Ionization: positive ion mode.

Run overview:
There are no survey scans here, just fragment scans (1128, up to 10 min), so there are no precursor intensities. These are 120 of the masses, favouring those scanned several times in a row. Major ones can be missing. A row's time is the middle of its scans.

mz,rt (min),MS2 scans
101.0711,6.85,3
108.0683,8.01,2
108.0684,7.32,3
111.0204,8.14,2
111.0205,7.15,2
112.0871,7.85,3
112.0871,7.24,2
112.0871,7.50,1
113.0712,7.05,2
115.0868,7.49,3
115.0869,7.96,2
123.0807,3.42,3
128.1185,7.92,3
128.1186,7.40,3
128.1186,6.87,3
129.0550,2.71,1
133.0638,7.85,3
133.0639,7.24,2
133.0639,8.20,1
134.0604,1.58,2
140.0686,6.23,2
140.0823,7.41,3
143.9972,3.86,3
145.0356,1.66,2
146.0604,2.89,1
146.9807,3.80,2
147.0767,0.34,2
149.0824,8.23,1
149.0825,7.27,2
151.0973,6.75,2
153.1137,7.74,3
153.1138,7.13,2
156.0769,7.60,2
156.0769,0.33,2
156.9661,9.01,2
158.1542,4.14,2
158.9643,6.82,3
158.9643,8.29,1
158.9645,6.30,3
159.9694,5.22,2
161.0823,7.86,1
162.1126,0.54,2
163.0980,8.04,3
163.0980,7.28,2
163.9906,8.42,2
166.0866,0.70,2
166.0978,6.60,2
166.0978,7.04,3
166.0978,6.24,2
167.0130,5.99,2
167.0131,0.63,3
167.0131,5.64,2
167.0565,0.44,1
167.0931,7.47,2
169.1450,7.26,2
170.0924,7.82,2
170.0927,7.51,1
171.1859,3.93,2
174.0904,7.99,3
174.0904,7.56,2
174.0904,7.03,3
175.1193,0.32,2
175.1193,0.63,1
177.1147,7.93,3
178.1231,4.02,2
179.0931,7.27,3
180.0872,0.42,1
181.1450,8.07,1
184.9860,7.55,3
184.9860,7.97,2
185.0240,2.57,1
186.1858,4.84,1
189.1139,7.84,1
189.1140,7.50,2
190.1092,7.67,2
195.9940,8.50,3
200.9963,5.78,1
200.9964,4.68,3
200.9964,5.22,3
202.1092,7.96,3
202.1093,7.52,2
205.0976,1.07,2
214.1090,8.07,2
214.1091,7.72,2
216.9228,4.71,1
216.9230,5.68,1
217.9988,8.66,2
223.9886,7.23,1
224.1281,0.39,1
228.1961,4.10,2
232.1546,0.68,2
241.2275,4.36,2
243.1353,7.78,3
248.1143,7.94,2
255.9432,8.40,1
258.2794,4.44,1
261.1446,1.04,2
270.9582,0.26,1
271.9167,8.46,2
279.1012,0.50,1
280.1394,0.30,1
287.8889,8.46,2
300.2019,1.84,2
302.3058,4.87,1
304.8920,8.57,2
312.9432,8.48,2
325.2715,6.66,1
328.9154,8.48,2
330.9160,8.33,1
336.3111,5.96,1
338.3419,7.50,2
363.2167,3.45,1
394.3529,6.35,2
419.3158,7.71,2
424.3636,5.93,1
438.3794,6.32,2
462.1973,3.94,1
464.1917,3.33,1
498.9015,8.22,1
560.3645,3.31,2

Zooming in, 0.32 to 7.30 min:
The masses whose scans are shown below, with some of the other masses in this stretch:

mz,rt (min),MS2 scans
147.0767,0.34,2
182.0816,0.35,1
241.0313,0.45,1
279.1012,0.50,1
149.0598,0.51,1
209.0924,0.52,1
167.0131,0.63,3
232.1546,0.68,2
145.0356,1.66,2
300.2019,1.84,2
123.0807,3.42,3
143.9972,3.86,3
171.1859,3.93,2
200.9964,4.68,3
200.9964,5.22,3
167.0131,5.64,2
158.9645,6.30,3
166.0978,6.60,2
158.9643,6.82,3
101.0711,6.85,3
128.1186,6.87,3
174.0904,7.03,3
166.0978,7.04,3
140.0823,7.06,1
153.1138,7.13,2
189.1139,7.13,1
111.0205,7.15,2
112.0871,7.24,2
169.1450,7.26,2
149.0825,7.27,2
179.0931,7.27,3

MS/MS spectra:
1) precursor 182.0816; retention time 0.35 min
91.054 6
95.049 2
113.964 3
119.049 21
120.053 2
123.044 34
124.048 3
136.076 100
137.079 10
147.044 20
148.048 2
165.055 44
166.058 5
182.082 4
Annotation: Level 2: Tyrosine | C9H11NO3 | [M+H]+ | NC(Cc1ccc(O)cc1)C(=O)O. Class: Organic acids and derivatives > Carboxylic acids and derivatives.
Fragment ions: 182.082 C9H12NO3+ (precursor); 165.055 C9H9O3+ loss of NH3; 147.044 C9H7O2+ loss of H2O + NH3; 136.076 C8H10NO+ loss of CH2O2; 123.044 C7H7O2+ loss of C2H5NO; 119.049 C8H7O+ loss of CH5NO2; 95.049 C6H7O+ loss of C3H5NO2; 91.054 C7H7+ loss of C2H5NO3

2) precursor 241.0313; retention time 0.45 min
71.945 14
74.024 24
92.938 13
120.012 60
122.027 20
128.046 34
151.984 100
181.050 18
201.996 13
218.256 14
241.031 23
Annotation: C6H12N2O4S2, seen as [M+H]+; assigned to Cystine, NC(CSSCC(N)C(=O)O)C(=O)O. Estimated probability 0.97. Likely class: Carboxylic acids and derivatives.
Structure candidates for C6H12N2O4S2 [M+H]+, most likely first: 97% Cystine, NC(CSSCC(N)C(=O)O)C(=O)O; 3% something else
Fragment ions: 241.031 C6H13N2O4S2+ (precursor); 151.984 C3H6NO2S2+ loss of C3H7NO2; 122.027 C3H8NO2S+; 120.012 C3H6NO2S+; 74.024 C2H4NO2+

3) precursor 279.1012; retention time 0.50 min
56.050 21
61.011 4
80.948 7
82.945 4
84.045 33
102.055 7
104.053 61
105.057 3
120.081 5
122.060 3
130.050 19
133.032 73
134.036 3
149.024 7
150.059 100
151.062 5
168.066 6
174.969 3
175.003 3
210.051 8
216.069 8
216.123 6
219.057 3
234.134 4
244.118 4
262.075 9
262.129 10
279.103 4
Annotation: gamma-Glutamylmethionine, C10H18N2O5S, [M+H]+, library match (level 2). SMILES CSCCC(NC(=O)CCC(N)C(=O)O)C(=O)O. Compound class: Organic acids and derivatives > Carboxylic acids and derivatives.
Fragment ions: 279.103 C10H19N2O5S+ (precursor); 262.075 C10H16NO5S+ loss of NH3; 216.069 C9H14NO3S+ loss of CH5NO2; 168.066 C8H10NO3+; 150.059 C5H12NO2S+ from *NC(CCSC)C(=O)O; 133.032 C5H9O2S+ from *C(CCSC)C(=O)O; 130.050 C5H8NO3+ from *C(=O)CCC(N)C(=O)O; 122.060 C7H8NO+; 104.053 C4H10NS+; 102.055 C4H8NO2+ from *CCC(N)C(=O)O; 84.045 C4H6NO+; 61.011 C2H5S+; 56.050 C3H6N+

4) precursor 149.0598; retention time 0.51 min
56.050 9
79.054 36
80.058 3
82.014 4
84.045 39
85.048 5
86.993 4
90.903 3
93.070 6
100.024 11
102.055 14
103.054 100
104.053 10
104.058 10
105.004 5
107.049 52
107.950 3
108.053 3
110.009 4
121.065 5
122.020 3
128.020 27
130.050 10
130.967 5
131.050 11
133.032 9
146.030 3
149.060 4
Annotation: Likely formula C9H8O2 ([M+H]+, ion C9H9O2+). Estimated probability 0.98.
Fragment ions: 149.060 C9H9O2+ (precursor); 131.050 C9H7O+ loss of H2O; 121.065 C8H9O+ loss of CO; 107.049 C7H7O+ loss of C2H2O; 103.054 C8H7+ loss of CH2O2; 93.070 C7H9+ loss of C2O2; 79.054 C6H7+ loss of C3H2O2

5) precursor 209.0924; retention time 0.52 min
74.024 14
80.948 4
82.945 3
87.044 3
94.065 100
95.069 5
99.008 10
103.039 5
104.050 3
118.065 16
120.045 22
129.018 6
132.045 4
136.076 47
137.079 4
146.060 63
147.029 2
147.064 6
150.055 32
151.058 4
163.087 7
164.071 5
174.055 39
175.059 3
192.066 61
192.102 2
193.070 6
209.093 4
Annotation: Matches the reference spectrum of Kynurenine. Formula C10H12N2O3, ion [M+H]+, structure Nc1ccccc1C(=O)CC(N)C(=O)O. Compound class: Organooxygen compounds.
Fragment ions: 209.093 C10H13N2O3+ (precursor); 192.066 C10H10NO3+ loss of NH3; 174.055 C10H8NO2+ loss of H2O + NH3; 164.071 C9H10NO2+ loss of CH3NO; 163.087 C9H11N2O+ loss of CH2O2; 150.055 C8H8NO2+ loss of C2H5NO; 146.060 C9H8NO+ loss of CH5NO2; 136.076 C8H10NO+ from *CC(=O)c1ccccc1N; 132.045 C8H6NO+ loss of C2H7NO2; 120.045 C7H6NO+ from *C(=O)c1ccccc1N; 118.065 C8H8N+ loss of C2H5NO3; 104.050 C7H6N+; 99.008 C4H3O3+; 94.065 C6H8N+ from *c1ccccc1N; 74.024 C2H4NO2+

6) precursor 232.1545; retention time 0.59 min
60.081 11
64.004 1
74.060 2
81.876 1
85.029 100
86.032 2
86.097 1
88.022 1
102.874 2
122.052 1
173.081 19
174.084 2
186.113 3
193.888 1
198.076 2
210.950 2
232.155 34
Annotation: Lipid CAR 4:0 (C11H21NO4, [M+H]+), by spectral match. (acylcarnitine).
Fragment ions: 232.155 C11H22NO4+ (precursor); 173.081 C8H13O4+ loss of C3H9N; 85.029 C4H5O2+; 60.081 C3H10N+

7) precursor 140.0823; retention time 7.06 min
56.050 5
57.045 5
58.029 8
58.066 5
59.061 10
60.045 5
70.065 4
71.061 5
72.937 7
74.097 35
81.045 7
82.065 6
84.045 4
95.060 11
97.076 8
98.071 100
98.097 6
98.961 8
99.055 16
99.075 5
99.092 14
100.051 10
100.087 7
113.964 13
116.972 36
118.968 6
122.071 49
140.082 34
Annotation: Likely formula C6H9N3O ([M+H]+, ion C6H10N3O+). Estimated probability 0.91.
Fragment ions: 140.082 C6H10N3O+ (precursor); 122.071 C6H8N3+ loss of H2O; 100.051 C3H6N3O+ loss of C3H4; 99.055 C4H7N2O+ loss of C2H3N; 98.071 C4H8N3+ loss of C2H2O; 97.076 C5H9N2+ loss of HNCO; 95.060 C5H7N2+ loss of CH3NO; 82.065 C5H8N+ loss of CH2N2O; 81.045 C4H5N2+ loss of C2H5NO; 71.061 C3H7N2+ loss of C3H3NO; 60.045 C2H6NO+ loss of C4H4N2; 59.061 C2H7N2+ loss of C4H3NO; 58.066 C3H8N+ loss of C3H2N2O; 58.029 C2H4NO+ loss of C4H6N2; 57.045 C2H5N2+ loss of C4H5NO; 56.050 C3H6N+ loss of C3H4N2O

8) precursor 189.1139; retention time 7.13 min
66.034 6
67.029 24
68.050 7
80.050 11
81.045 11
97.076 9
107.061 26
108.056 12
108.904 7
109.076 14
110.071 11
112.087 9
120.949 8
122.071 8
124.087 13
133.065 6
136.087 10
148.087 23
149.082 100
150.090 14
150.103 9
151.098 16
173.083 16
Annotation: The ion is C10H13N4+. This ion alone may not settle the call. Estimated probability 0.95.
Fragment ions: 173.083 C9H9N4+ loss of CH4; 151.098 C7H11N4+ loss of C3H2; 150.103 C8H12N3+ loss of C2HN; 150.090 C7H10N4+•; 149.082 C7H9N4+ loss of C3H4; 148.087 C8H10N3+ loss of C2H3N; 136.087 C7H10N3+ loss of C3H3N; 124.087 C6H10N3+ loss of C4H3N; 122.071 C6H8N3+ loss of C4H5N; 112.087 C5H10N3+ loss of C5H3N; 110.071 C5H8N3+ loss of C5H5N; 109.076 C6H9N2+ loss of C4H4N2; 108.056 C5H6N3+ loss of C5H7N; 107.061 C6H7N2+ loss of C4H6N2; 97.076 C5H9N2+ loss of C5H4N2; 81.045 C4H5N2+; 80.050 C5H6N+; 68.050 C4H6N+; 67.029 C3H3N2+; 66.034 C4H4N+

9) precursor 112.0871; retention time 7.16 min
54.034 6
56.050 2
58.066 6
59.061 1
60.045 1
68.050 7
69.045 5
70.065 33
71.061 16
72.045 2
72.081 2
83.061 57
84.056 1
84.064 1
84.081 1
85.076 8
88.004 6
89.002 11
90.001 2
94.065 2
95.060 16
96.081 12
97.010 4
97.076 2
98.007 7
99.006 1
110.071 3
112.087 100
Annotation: Likely formula C5H9N3 ([M+H]+, ion C5H10N3+). Estimated probability 0.94.
Fragment ions: 112.087 C5H10N3+ (precursor); 95.060 C5H7N2+ loss of NH3; 85.076 C4H9N2+ loss of HCN; 83.061 C4H7N2+ loss of CH3N; 72.081 C4H10N+ loss of CN2; 71.061 C3H7N2+ loss of C2H3N; 70.065 C4H8N+ loss of CH2N2; 69.045 C3H5N2+ loss of C2H5N; 68.050 C4H6N+ loss of CH4N2; 58.066 C3H8N+ loss of C2H2N2; 56.050 C3H6N+ loss of C2H4N2; 54.034 C3H4N+ loss of C2H6N2

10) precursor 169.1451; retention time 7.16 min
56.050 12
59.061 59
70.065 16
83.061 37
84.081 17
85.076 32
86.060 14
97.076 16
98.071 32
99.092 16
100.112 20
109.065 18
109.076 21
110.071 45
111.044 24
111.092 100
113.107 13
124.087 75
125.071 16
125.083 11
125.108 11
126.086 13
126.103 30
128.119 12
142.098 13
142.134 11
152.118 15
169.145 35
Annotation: Likely formula C8H16N4 ([M+H]+, ion C8H17N4+). Estimated probability 0.80.
Fragment ions: 169.145 C8H17N4+ (precursor); 152.118 C8H14N3+ loss of NH3; 142.134 C7H16N3+ loss of HCN; 128.119 C6H14N3+ loss of C2H3N; 126.103 C6H12N3+ loss of C2H5N; 125.108 C7H13N2+ loss of CH4N2; 125.083 C5H9N4+ loss of C3H8; 124.087 C6H10N3+ loss of C2H7N; 113.107 C6H13N2+ loss of C2H4N2; 111.092 C6H11N2+ loss of C2H6N2; 110.071 C5H8N3+ loss of C3H9N; 109.076 C6H9N2+ loss of C2H8N2; 100.112 C6H14N+ loss of C2H3N3; 99.092 C5H11N2+ loss of C3H6N2; 98.071 C4H8N3+ loss of C4H9N; 97.076 C5H9N2+ loss of C3H8N2; 85.076 C4H9N2+ loss of C4H8N2; 84.081 C5H10N+ loss of C3H7N3; 83.061 C4H7N2+ loss of C4H10N2; 70.065 C4H8N+ loss of C4H9N3; 59.061 C2H7N2+; 56.050 C3H6N+

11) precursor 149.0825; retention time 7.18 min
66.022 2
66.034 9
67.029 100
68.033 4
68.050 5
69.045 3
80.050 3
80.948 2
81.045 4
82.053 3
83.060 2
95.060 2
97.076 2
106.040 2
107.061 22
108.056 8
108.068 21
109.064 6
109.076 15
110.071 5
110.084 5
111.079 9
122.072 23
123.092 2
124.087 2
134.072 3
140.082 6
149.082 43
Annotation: The ion is C7H9N4+. Estimated probability 1.00.
Fragment ions: 149.082 C7H9N4+ (precursor); 122.072 C6H8N3+ loss of HCN; 110.071 C5H8N3+ loss of C2HN; 109.076 C6H9N2+ loss of CN2; 108.068 C6H8N2+•; 108.056 C5H6N3+ loss of C2H3N; 107.061 C6H7N2+ loss of CH2N2; 81.045 C4H5N2+ loss of C3H4N2; 68.050 C4H6N+ loss of C3H3N3; 67.029 C3H3N2+ loss of C4H6N2; 66.034 C4H4N+ loss of C3H5N3

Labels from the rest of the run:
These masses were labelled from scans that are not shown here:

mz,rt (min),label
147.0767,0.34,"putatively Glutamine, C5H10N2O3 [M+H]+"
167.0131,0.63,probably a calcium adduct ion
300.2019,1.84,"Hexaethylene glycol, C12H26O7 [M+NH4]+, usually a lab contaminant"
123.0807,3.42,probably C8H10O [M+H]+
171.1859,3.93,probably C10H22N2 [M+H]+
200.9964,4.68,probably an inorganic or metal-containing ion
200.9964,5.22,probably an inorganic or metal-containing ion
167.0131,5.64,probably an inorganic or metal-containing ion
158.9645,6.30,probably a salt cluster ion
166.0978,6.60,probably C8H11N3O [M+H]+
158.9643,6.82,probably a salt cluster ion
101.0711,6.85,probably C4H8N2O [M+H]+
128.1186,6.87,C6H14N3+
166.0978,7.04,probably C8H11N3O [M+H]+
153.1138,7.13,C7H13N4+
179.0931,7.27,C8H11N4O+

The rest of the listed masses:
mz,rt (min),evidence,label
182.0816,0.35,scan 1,"putatively Tyrosine, C9H11NO3 [M+H]+"
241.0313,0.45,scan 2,"Cystine, C6H12N2O4S2 [M+H]+"
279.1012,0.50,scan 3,"putatively gamma-Glutamylmethionine, C10H18N2O5S [M+H]+"
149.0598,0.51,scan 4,probably C9H8O2 [M+H]+
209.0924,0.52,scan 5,"putatively Kynurenine, C10H12N2O3 [M+H]+"
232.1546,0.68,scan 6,"putatively CAR 4:0, C11H21NO4 [M+H]+"
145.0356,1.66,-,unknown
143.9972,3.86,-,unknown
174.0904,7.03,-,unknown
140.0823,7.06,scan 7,probably C6H9N3O [M+H]+
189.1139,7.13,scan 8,probably C10H13N4+
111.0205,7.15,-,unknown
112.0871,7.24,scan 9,probably C5H9N3 [M+H]+
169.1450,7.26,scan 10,probably C8H16N4 [M+H]+
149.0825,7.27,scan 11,C7H9N4+